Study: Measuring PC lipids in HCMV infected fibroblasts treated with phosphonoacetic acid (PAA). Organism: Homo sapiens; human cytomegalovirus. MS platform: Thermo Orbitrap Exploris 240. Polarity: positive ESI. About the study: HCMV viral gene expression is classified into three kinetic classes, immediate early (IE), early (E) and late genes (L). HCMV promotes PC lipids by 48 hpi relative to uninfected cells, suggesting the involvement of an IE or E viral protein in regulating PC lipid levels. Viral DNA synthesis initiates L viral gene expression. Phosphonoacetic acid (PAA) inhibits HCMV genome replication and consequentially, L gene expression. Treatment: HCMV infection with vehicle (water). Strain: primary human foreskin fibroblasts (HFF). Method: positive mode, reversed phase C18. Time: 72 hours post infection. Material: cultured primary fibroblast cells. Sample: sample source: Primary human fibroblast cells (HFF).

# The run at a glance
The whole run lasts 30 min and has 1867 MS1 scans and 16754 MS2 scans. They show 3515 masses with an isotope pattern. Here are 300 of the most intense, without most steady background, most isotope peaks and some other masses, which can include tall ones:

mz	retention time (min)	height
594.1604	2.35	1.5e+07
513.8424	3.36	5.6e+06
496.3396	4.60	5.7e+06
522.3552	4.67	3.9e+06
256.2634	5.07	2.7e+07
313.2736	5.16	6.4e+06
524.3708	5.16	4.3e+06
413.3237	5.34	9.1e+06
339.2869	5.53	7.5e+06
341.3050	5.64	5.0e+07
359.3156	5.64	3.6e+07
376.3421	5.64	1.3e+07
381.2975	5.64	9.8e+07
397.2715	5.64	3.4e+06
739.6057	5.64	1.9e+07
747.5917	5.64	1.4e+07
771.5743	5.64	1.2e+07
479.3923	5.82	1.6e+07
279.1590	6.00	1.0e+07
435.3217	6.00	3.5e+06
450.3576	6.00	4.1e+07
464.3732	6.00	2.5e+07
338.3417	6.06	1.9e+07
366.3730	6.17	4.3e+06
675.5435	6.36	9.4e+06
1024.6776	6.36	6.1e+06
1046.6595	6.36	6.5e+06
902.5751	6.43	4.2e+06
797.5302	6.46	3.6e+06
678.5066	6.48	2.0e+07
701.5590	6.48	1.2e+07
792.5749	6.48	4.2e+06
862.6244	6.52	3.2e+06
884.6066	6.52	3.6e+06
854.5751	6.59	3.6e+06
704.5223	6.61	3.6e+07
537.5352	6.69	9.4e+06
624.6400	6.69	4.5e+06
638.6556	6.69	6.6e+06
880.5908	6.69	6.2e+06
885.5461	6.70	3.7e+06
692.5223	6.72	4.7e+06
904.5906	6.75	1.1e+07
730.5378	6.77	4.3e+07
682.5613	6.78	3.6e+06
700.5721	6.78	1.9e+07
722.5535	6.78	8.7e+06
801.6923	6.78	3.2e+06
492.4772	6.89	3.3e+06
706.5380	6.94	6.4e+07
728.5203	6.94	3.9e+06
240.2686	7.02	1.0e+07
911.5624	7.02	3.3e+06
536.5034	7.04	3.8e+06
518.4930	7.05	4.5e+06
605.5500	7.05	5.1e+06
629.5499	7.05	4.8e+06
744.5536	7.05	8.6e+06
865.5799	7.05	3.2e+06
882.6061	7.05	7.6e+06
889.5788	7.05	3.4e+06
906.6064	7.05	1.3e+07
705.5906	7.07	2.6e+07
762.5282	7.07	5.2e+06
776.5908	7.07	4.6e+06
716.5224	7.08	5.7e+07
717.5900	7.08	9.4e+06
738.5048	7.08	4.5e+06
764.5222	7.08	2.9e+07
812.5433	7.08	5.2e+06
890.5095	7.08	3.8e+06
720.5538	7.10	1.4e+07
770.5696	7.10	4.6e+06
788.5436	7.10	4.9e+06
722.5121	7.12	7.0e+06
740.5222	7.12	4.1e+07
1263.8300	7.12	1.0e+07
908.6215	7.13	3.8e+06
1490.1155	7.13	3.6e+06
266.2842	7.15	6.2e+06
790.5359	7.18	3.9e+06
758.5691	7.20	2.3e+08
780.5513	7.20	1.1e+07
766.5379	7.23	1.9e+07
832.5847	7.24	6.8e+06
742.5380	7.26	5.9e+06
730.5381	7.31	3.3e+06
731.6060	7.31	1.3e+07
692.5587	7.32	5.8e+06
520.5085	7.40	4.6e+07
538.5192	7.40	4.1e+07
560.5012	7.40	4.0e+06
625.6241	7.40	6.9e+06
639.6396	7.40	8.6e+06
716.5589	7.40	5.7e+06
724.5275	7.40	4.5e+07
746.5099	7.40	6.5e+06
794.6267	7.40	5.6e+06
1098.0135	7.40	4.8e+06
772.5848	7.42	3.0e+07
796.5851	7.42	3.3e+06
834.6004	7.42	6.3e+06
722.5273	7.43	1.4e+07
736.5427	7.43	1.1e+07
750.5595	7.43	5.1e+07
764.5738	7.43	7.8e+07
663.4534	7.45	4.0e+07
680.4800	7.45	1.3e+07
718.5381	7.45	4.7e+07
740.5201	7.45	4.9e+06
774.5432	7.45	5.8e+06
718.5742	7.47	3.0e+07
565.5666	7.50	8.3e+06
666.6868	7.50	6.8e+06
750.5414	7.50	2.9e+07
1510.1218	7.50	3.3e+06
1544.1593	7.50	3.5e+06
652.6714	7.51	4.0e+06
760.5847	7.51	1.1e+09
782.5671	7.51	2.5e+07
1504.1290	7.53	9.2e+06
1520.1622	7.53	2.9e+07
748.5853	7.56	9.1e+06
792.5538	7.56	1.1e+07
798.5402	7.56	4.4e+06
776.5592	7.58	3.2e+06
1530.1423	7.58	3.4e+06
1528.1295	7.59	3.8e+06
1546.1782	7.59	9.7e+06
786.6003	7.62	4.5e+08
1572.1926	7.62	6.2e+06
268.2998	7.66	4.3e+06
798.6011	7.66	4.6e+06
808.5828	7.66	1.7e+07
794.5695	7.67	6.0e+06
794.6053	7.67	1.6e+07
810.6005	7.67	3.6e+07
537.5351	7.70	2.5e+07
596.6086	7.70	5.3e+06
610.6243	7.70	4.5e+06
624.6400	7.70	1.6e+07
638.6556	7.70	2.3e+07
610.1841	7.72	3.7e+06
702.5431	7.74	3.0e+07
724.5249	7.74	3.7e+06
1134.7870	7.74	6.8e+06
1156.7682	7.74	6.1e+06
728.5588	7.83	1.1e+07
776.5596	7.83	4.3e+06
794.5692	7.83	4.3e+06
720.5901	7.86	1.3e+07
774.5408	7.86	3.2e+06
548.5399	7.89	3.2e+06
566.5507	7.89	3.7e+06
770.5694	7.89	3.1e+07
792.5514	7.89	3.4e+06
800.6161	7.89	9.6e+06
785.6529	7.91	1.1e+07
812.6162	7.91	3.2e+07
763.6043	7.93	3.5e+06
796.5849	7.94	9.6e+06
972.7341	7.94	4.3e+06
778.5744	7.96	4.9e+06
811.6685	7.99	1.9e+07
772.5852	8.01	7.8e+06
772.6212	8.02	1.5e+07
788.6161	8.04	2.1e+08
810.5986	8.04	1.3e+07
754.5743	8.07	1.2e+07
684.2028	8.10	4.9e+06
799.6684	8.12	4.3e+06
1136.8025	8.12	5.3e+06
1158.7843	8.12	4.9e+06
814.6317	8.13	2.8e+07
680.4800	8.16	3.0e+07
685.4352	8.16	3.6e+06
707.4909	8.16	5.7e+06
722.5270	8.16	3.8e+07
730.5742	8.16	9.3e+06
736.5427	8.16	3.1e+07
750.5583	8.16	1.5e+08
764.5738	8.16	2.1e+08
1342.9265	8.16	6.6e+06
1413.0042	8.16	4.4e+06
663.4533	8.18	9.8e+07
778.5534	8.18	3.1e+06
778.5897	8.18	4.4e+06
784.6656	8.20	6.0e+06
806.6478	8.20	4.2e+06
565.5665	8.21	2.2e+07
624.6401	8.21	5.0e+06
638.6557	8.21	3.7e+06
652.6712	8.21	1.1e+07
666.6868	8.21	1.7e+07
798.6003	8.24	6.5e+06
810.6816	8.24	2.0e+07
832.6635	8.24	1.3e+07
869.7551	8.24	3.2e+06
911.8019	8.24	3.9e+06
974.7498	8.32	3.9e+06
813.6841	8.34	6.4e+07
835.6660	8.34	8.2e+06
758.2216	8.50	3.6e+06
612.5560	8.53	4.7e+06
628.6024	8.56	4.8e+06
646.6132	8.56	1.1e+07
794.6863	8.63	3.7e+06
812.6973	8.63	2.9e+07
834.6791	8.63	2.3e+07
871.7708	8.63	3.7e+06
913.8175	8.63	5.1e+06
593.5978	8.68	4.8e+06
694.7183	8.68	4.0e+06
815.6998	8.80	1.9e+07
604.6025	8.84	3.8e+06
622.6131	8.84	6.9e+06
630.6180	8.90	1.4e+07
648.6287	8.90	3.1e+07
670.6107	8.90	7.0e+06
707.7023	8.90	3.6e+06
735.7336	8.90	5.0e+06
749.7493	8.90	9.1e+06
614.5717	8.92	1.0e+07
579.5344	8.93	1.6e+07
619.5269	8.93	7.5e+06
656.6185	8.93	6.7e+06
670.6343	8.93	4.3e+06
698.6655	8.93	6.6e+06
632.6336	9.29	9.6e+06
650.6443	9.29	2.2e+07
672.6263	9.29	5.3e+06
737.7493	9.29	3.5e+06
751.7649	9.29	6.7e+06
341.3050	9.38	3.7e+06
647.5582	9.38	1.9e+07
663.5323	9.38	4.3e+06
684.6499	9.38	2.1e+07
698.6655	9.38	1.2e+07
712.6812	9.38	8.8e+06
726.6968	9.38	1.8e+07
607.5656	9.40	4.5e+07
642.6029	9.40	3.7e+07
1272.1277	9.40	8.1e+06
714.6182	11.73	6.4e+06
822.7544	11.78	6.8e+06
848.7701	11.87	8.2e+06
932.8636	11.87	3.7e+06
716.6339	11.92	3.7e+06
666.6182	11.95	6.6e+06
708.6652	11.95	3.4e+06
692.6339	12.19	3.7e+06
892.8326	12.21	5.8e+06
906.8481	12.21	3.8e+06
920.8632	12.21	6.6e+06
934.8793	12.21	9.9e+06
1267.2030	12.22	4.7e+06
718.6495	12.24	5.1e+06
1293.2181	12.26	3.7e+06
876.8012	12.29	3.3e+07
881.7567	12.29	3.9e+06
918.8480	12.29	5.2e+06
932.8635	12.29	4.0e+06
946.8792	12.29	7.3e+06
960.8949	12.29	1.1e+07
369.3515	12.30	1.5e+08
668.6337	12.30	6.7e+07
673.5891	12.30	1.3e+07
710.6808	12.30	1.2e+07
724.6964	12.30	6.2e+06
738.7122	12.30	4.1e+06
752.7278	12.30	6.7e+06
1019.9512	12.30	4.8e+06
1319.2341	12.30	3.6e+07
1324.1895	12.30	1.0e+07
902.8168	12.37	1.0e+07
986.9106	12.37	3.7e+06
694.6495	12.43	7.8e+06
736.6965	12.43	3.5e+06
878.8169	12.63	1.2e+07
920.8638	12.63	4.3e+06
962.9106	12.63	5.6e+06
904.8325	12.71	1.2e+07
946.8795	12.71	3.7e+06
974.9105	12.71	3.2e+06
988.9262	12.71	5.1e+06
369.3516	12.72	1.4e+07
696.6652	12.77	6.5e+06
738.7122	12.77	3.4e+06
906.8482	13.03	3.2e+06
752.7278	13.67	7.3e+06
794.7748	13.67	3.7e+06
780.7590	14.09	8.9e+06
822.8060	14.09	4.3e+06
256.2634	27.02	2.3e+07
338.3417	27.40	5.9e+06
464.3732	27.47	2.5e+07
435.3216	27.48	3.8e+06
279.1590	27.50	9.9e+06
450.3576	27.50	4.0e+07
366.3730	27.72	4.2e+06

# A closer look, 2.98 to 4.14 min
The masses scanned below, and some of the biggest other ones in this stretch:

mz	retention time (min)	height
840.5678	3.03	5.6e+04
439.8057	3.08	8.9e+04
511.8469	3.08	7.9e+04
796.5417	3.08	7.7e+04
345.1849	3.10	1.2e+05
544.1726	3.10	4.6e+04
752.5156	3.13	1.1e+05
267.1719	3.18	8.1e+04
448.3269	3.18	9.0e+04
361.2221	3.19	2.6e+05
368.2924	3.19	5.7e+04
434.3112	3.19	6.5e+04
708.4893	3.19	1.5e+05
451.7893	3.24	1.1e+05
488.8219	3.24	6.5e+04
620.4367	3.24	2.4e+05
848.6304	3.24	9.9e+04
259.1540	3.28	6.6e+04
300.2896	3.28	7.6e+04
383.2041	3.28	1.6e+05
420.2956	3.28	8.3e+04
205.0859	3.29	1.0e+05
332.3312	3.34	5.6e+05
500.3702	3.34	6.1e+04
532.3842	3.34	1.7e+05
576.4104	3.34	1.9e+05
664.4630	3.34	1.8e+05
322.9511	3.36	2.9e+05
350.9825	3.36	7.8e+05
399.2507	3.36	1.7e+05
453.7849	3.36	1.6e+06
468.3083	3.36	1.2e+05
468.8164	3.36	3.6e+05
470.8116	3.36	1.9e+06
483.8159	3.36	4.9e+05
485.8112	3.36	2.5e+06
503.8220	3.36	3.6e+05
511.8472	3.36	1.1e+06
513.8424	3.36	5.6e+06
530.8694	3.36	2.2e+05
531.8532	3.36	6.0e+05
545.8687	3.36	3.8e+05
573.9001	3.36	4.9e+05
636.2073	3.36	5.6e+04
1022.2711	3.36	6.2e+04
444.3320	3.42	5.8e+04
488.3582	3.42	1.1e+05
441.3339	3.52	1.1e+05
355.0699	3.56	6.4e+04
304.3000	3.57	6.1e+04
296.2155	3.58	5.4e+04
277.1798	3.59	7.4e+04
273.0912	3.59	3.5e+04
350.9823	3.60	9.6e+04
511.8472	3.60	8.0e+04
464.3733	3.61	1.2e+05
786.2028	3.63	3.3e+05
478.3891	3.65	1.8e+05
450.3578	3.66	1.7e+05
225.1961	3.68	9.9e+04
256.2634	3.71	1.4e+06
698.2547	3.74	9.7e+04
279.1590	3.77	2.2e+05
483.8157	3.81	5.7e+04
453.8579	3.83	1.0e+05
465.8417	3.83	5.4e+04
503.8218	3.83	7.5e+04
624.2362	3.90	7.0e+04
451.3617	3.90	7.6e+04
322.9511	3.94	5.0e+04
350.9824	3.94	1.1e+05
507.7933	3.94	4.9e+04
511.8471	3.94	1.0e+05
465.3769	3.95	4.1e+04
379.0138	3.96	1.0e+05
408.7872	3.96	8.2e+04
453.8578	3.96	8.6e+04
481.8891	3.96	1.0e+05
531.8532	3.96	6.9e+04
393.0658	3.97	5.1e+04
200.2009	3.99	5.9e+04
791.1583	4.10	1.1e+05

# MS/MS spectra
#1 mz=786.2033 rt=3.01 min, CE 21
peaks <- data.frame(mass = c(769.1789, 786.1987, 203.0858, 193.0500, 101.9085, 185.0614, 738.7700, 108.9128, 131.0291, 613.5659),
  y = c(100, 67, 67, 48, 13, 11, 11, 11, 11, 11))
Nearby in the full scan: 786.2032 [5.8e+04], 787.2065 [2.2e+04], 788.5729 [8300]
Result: Tentative composition C40H36NO16+. A better scan would help confirm this.

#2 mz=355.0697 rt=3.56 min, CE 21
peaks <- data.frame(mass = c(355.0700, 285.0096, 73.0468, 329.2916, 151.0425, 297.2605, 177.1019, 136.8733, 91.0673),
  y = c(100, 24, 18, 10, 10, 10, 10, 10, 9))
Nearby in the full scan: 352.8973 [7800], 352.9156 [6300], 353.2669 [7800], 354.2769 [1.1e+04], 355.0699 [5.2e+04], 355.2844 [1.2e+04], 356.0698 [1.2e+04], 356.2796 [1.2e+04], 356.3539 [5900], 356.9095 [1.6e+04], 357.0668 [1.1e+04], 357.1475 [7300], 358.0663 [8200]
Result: Reads as siloxane background ion. A better scan would help confirm this.

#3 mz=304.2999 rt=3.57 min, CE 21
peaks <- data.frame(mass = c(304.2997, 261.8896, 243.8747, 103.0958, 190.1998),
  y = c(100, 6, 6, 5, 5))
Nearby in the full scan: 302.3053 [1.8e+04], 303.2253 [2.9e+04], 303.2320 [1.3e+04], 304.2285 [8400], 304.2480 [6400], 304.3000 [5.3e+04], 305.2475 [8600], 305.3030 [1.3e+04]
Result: Tentative composition C21H38N+.

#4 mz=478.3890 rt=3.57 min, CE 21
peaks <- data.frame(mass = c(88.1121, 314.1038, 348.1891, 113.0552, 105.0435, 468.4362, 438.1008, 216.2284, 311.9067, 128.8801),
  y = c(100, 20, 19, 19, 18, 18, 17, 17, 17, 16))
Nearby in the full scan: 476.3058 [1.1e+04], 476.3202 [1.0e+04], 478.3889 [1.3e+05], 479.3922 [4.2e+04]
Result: Tentative composition C29H52NO4+. Some main peaks are unassigned, so the spectrum may be mixed.

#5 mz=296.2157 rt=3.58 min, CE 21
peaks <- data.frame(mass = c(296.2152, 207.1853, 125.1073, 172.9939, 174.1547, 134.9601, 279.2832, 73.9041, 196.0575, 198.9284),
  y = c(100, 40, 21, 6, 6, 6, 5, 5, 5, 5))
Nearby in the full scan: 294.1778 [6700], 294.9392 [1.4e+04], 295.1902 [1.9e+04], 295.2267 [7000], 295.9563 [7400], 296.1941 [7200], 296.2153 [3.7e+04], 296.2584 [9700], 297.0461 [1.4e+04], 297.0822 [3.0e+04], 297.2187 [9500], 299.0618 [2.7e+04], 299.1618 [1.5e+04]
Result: Tentative formulas, best first: C16H30N3S+ 0.21. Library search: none.

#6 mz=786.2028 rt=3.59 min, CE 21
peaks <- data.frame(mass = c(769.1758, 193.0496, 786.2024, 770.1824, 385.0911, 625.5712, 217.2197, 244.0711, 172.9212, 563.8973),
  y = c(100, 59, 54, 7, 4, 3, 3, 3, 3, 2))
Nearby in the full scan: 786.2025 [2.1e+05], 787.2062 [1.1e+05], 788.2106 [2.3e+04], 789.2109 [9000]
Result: [M+NH4]+ of C40H32O16, probably O=C1OCCOC(=O)c2ccc(cc2)C(=O)OCCOC(=O)c2ccc(cc2)C(=O)OCCOC(=O)c2ccc(cc2)C(=O)OCCOC(=O)c2ccc1cc2.
Ranked candidates for C40H32O16 [M+NH4]+:
O=C1OCCOC(=O)c2ccc(cc2)C(=O)OCCOC(=O)c2ccc(cc2)C(=O)OCCOC(=O)c2ccc(cc2)C(=O)OCCOC(=O)c2ccc1cc2, p=0.72
something else, p=0.28
Peak assignments:
193.0496 C10H9O4+
385.0911 C20H17O8+
769.1758 C40H33O16+ (NH3 lost)
786.2024 precursor

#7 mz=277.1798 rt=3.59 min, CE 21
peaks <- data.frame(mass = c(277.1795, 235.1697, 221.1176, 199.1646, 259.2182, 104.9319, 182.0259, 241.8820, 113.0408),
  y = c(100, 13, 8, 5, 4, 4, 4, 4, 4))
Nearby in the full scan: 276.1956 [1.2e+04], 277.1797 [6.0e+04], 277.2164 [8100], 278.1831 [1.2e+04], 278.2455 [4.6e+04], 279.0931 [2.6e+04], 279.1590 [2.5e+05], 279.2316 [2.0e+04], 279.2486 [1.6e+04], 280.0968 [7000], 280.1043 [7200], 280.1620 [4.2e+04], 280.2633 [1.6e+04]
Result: Tentative composition C17H25O3+.

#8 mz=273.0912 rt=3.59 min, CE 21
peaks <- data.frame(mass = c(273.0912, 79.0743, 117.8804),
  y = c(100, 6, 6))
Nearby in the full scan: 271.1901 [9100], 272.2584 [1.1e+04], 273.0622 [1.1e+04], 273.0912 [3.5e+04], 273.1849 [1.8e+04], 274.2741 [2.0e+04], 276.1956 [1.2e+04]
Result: Tentative composition C19H13O2+. A better scan would help confirm this.

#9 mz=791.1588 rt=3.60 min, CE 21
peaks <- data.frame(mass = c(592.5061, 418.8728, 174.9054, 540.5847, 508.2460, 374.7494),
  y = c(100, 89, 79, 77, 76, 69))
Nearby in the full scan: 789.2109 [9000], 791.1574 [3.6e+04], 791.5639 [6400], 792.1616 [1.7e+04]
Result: Tentative composition C40H32NaO16+. Another ion of the same compound would help confirm this. Some main peaks are unassigned, so the spectrum may be mixed.

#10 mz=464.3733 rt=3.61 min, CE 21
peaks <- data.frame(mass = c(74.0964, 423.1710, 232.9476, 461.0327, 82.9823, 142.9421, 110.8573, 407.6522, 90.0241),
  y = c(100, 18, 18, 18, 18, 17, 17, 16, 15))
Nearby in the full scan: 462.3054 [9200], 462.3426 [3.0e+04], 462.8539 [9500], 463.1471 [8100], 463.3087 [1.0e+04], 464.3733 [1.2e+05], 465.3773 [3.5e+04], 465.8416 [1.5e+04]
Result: Tentative composition C28H50NO4+. Some main peaks are unassigned, so the spectrum may be mixed.

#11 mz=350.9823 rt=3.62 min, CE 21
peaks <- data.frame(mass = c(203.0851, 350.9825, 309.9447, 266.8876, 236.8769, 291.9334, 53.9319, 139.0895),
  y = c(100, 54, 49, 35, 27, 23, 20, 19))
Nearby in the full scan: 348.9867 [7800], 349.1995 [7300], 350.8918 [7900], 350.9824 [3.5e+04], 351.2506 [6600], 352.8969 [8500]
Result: Reads as inorganic or metal-containing ion. A better scan would help confirm this.

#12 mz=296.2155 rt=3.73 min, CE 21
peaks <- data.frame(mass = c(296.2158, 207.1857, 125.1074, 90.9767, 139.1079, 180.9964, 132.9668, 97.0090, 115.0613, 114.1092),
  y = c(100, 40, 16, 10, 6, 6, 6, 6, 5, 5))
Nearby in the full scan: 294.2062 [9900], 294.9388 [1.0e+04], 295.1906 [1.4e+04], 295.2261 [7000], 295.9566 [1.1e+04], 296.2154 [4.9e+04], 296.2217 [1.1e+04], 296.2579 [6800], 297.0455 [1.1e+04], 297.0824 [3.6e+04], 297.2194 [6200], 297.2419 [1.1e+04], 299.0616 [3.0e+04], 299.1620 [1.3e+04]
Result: Tentative formulas, best first: C16H30N3S+ 0.13. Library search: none.

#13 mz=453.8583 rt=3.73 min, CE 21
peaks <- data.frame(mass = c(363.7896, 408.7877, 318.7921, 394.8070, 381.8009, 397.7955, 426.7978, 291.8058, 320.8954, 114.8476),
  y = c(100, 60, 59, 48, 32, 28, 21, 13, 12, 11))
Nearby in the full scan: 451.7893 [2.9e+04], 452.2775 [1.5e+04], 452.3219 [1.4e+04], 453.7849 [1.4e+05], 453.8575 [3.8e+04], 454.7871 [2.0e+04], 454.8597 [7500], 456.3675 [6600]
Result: Reads as inorganic or metal-containing ion. The spectrum may be mixed.

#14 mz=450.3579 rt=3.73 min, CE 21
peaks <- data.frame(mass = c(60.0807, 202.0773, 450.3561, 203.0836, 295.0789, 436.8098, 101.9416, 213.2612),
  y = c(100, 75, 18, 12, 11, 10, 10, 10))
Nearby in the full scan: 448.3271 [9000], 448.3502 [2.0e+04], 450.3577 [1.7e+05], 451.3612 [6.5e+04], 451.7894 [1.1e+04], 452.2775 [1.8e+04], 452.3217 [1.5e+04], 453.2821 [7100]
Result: Tentative composition C27H48NO4+. A better scan would help confirm this.

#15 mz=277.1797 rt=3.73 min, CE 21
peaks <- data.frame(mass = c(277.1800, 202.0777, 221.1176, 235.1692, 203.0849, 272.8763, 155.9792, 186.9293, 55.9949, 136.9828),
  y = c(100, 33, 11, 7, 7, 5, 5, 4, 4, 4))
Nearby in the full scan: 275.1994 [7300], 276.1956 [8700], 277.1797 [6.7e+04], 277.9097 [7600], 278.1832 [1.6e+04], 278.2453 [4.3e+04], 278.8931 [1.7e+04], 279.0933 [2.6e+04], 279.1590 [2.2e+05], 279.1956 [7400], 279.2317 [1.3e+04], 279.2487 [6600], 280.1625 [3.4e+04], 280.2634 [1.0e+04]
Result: Tentative composition C17H25O3+. A better scan would help confirm this.

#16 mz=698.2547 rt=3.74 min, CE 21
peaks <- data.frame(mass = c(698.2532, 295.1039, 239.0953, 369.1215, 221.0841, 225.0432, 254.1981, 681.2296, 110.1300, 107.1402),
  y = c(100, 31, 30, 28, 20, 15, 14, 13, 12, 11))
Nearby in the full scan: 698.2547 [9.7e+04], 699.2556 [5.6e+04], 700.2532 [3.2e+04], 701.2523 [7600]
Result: Reads as siloxane background ion. A better scan would help confirm this.

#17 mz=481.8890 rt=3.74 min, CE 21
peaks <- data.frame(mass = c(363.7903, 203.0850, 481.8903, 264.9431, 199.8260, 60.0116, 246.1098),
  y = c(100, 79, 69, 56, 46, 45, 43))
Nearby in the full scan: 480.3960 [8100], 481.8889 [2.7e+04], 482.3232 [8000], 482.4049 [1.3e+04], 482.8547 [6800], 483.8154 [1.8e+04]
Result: Reads as inorganic or metal-containing ion. A better scan would help confirm this.

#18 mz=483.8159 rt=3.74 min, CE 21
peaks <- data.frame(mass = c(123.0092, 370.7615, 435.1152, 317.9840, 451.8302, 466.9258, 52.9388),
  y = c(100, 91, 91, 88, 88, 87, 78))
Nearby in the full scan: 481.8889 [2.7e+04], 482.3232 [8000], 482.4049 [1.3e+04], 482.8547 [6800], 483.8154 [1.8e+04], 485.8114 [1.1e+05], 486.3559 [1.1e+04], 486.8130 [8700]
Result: Reads as inorganic or metal-containing ion.

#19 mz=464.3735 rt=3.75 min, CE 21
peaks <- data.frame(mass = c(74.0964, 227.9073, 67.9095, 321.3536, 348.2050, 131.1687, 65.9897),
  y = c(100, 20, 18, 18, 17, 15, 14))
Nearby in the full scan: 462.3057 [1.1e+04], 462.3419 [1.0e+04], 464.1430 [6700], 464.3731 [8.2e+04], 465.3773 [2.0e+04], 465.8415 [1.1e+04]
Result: Tentative composition C28H50NO4+.

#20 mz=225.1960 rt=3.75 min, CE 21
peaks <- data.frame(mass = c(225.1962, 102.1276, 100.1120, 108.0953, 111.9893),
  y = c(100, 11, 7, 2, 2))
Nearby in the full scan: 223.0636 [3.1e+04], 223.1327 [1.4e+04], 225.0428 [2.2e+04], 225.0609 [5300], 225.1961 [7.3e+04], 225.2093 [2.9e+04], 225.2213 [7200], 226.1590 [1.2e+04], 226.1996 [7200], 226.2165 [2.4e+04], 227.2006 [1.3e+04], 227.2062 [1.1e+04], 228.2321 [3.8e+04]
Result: Likely formula C13H24N2O ([M+H]+, ion C13H25N2O+).
Ranked candidates for C13H24N2O [M+H]+:
Dicyclohexylurea, O=C(NC1CCCCC1)NC1CCCCC1, p=0.41
something else, p=0.59
Peak assignments:
100.1120 C6H14N+
102.1276 C6H16N+
225.1962 precursor

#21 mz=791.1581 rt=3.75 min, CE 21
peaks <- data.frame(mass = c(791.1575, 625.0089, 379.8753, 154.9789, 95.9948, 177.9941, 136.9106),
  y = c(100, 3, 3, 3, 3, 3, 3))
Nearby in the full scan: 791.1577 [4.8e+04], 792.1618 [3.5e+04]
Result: Tentative composition C40H32NaO16+. Another ion of the same compound would help confirm this.

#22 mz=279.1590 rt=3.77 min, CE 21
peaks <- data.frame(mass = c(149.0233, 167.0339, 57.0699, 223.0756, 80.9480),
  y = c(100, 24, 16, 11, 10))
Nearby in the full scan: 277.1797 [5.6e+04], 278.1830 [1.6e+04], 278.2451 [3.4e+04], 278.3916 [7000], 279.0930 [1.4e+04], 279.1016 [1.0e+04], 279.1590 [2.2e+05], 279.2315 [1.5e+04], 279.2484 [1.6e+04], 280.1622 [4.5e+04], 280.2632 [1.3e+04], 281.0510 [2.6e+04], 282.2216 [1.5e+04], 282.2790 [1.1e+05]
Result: Tentatively MEHP, CCCCC(CC)COC(=O)c1ccccc1C(=O)O (C16H22O4, [M+H]+). Likely class: Benzene and substituted derivatives.
Ranked candidates for C16H22O4 [M+H]+:
MEHP, CCCCC(CC)COC(=O)c1ccccc1C(=O)O, p=0.66
Octyl hydrogen phthalate, CCCCCCCCOC(=O)c1ccccc1C(=O)O, p=0.04
something else, p=0.30
Peak assignments:
57.0699 C4H9+
149.0233 C8H5O3+
167.0339 C8H7O4+

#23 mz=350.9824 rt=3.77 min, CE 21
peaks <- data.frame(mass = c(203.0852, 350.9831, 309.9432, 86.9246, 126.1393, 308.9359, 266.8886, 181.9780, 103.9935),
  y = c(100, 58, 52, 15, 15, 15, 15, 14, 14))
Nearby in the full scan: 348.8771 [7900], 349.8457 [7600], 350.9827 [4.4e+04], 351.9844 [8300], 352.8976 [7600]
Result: Reads as inorganic or metal-containing ion. A better scan would help confirm this.

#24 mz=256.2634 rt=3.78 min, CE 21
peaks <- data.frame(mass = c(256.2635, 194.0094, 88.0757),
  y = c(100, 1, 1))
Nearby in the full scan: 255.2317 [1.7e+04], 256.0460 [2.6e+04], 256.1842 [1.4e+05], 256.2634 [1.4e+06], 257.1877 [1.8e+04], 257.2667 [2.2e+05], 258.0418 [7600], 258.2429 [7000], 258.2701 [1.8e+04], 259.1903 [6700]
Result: The ion is C16H34NO+. A better scan would help confirm this.

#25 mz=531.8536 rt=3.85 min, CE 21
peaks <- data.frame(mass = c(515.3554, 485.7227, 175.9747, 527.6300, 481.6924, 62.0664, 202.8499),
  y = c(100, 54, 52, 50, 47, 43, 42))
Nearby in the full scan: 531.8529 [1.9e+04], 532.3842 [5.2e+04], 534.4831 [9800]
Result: Reads as inorganic or metal-containing ion. The spectrum may be mixed.

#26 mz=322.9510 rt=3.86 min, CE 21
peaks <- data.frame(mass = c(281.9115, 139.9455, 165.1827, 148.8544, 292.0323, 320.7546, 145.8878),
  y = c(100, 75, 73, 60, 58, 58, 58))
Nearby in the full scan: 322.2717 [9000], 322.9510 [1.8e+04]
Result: Reads as inorganic or metal-containing ion.

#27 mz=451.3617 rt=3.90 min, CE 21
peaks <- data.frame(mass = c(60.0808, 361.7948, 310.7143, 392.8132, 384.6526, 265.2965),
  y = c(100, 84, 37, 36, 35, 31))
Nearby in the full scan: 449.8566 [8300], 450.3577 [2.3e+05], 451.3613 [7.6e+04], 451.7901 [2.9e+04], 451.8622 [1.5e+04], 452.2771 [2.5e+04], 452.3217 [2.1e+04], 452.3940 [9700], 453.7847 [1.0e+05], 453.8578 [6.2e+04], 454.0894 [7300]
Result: Tentative composition C27H48NO4+. What was isolated is the M+1 isotope of that ion.

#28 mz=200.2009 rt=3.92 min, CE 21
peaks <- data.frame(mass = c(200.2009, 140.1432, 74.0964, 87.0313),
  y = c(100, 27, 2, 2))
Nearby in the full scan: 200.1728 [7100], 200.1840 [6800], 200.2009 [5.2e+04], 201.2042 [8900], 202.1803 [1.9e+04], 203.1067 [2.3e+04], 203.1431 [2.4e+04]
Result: The ion is C12H26NO+.
Peak assignments:
74.0964 C4H12N+
140.1432 C9H18N+ (C3H8O lost)
200.2009 precursor

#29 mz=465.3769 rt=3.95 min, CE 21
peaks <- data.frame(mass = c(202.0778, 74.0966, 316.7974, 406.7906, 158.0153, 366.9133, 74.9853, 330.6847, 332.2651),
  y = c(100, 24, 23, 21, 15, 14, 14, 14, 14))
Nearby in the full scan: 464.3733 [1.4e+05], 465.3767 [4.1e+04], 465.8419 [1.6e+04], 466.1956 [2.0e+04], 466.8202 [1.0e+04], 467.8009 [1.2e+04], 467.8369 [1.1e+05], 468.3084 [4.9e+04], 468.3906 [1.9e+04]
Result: Tentative composition C28H50NO4+. What was isolated is the M+1 isotope of that ion.

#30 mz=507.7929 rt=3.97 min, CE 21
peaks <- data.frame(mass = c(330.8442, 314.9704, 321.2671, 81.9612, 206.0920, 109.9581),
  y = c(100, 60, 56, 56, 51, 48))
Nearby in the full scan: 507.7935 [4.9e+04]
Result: Reads as inorganic or metal-containing ion.

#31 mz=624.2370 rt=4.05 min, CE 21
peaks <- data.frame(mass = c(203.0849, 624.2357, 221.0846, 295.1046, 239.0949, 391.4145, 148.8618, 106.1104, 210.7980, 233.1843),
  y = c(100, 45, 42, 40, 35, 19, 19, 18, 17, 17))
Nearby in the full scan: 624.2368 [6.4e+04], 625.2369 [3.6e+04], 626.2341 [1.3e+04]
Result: Formula: undetermined. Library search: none.

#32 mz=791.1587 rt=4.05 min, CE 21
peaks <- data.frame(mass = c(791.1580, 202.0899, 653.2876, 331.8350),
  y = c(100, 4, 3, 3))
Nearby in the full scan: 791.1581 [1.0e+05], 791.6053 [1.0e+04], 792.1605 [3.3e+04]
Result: Tentative composition C40H32NaO16+. Another ion of the same compound would help confirm this.

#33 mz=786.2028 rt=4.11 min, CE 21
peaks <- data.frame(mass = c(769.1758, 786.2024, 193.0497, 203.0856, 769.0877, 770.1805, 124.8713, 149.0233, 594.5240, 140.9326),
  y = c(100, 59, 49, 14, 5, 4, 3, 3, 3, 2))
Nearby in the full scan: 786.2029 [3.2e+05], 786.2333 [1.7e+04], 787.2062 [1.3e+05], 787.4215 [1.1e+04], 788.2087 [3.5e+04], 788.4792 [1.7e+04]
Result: [M+NH4]+ of C40H32O16, probably O=C1OCCOC(=O)c2ccc(cc2)C(=O)OCCOC(=O)c2ccc(cc2)C(=O)OCCOC(=O)c2ccc(cc2)C(=O)OCCOC(=O)c2ccc1cc2.
Ranked candidates for C40H32O16 [M+NH4]+:
O=C1OCCOC(=O)c2ccc(cc2)C(=O)OCCOC(=O)c2ccc(cc2)C(=O)OCCOC(=O)c2ccc(cc2)C(=O)OCCOC(=O)c2ccc1cc2, p=0.71
something else, p=0.29
Peak assignments:
193.0497 C10H9O4+
203.0856 C16H11+
769.1758 C40H33O16+ (NH3 lost)
786.2024 precursor

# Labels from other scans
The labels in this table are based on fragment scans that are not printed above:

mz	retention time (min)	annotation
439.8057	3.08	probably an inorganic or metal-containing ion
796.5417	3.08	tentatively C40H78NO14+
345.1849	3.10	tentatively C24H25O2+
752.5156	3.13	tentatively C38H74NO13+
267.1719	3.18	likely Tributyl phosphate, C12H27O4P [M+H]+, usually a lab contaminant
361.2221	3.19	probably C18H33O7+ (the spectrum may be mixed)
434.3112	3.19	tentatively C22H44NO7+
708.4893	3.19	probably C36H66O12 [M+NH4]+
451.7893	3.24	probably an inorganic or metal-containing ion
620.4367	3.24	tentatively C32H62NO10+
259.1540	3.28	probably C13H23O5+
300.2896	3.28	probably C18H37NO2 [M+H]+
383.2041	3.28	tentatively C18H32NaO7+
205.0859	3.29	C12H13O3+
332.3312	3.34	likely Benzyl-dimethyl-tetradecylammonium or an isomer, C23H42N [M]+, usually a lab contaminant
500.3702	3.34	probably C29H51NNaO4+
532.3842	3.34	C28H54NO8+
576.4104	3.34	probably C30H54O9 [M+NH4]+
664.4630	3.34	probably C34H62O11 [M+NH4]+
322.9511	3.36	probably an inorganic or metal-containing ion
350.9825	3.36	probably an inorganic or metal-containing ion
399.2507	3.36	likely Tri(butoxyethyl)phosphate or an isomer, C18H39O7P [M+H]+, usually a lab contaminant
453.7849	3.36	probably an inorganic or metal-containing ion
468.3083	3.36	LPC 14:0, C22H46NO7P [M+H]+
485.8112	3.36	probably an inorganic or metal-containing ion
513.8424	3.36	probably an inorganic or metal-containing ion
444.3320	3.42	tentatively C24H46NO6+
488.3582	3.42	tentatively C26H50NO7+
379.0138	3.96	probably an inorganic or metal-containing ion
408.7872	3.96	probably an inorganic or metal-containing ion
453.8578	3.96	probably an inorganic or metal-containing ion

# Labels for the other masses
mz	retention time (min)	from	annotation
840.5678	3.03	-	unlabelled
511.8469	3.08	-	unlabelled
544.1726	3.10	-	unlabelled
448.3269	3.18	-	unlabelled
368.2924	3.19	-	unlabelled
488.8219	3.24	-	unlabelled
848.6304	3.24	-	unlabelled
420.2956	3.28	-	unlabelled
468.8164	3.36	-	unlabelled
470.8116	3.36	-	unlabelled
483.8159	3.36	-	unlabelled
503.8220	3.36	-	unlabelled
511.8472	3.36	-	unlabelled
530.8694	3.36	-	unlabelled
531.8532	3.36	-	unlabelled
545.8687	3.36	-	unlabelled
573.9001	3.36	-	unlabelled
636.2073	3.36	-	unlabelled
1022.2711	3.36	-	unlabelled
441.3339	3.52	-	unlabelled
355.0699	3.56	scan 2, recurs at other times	probably a siloxane background ion (perhaps background, or a peak's tail)
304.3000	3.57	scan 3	tentatively C21H38N+
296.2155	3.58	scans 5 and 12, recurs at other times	unlabelled (perhaps background, or a peak's tail)
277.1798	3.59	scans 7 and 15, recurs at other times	tentatively C17H25O3+ (perhaps background, or a peak's tail)
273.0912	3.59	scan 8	tentatively C19H13O2+
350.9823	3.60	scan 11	probably an inorganic or metal-containing ion
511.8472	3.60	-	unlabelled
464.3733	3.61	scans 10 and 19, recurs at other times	tentatively C28H50NO4+ (the spectrum may be mixed) (perhaps background, or a peak's tail)
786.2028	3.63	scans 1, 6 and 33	likely O=C1OCCOC(=O)c2ccc(cc2)C(=O)OCCOC(=O)c2ccc(cc2)C(=O)OCCOC(=O)c2ccc(cc2)C(=O)OCCOC(=O)c2ccc1cc2, C40H32O16 [M+NH4]+, usually a lab contaminant
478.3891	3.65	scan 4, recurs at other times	tentatively C29H52NO4+ (the spectrum may be mixed) (perhaps background, or a peak's tail)
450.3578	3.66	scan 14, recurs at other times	tentatively C27H48NO4+ (perhaps background, or a peak's tail)
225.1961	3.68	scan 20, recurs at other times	probably C13H24N2O [M+H]+ (perhaps background, or a peak's tail)
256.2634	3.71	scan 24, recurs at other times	probably C16H34NO+ (perhaps background, or a peak's tail)
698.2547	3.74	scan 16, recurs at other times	probably a siloxane background ion (perhaps background, or a peak's tail)
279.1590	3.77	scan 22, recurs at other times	tentatively MEHP, C16H22O4 [M+H]+, usually a lab contaminant (perhaps background, or a peak's tail)
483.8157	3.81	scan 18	probably an inorganic or metal-containing ion
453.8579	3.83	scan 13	probably an inorganic or metal-containing ion
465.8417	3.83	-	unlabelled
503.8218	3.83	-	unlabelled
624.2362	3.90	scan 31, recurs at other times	unlabelled (perhaps background, or a peak's tail)
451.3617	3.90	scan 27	perhaps an isotope peak of C27H48NO4+
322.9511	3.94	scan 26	probably an inorganic or metal-containing ion
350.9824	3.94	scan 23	probably an inorganic or metal-containing ion
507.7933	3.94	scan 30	probably an inorganic or metal-containing ion
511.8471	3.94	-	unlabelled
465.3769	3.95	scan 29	perhaps an isotope peak of C28H50NO4+
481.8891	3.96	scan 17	probably an inorganic or metal-containing ion
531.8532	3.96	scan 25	probably an inorganic or metal-containing ion
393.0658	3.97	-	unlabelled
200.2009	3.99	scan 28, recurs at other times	C12H26NO+ (perhaps background, or a peak's tail)
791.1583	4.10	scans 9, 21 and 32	tentatively C40H32NaO16+ (the spectrum may be mixed)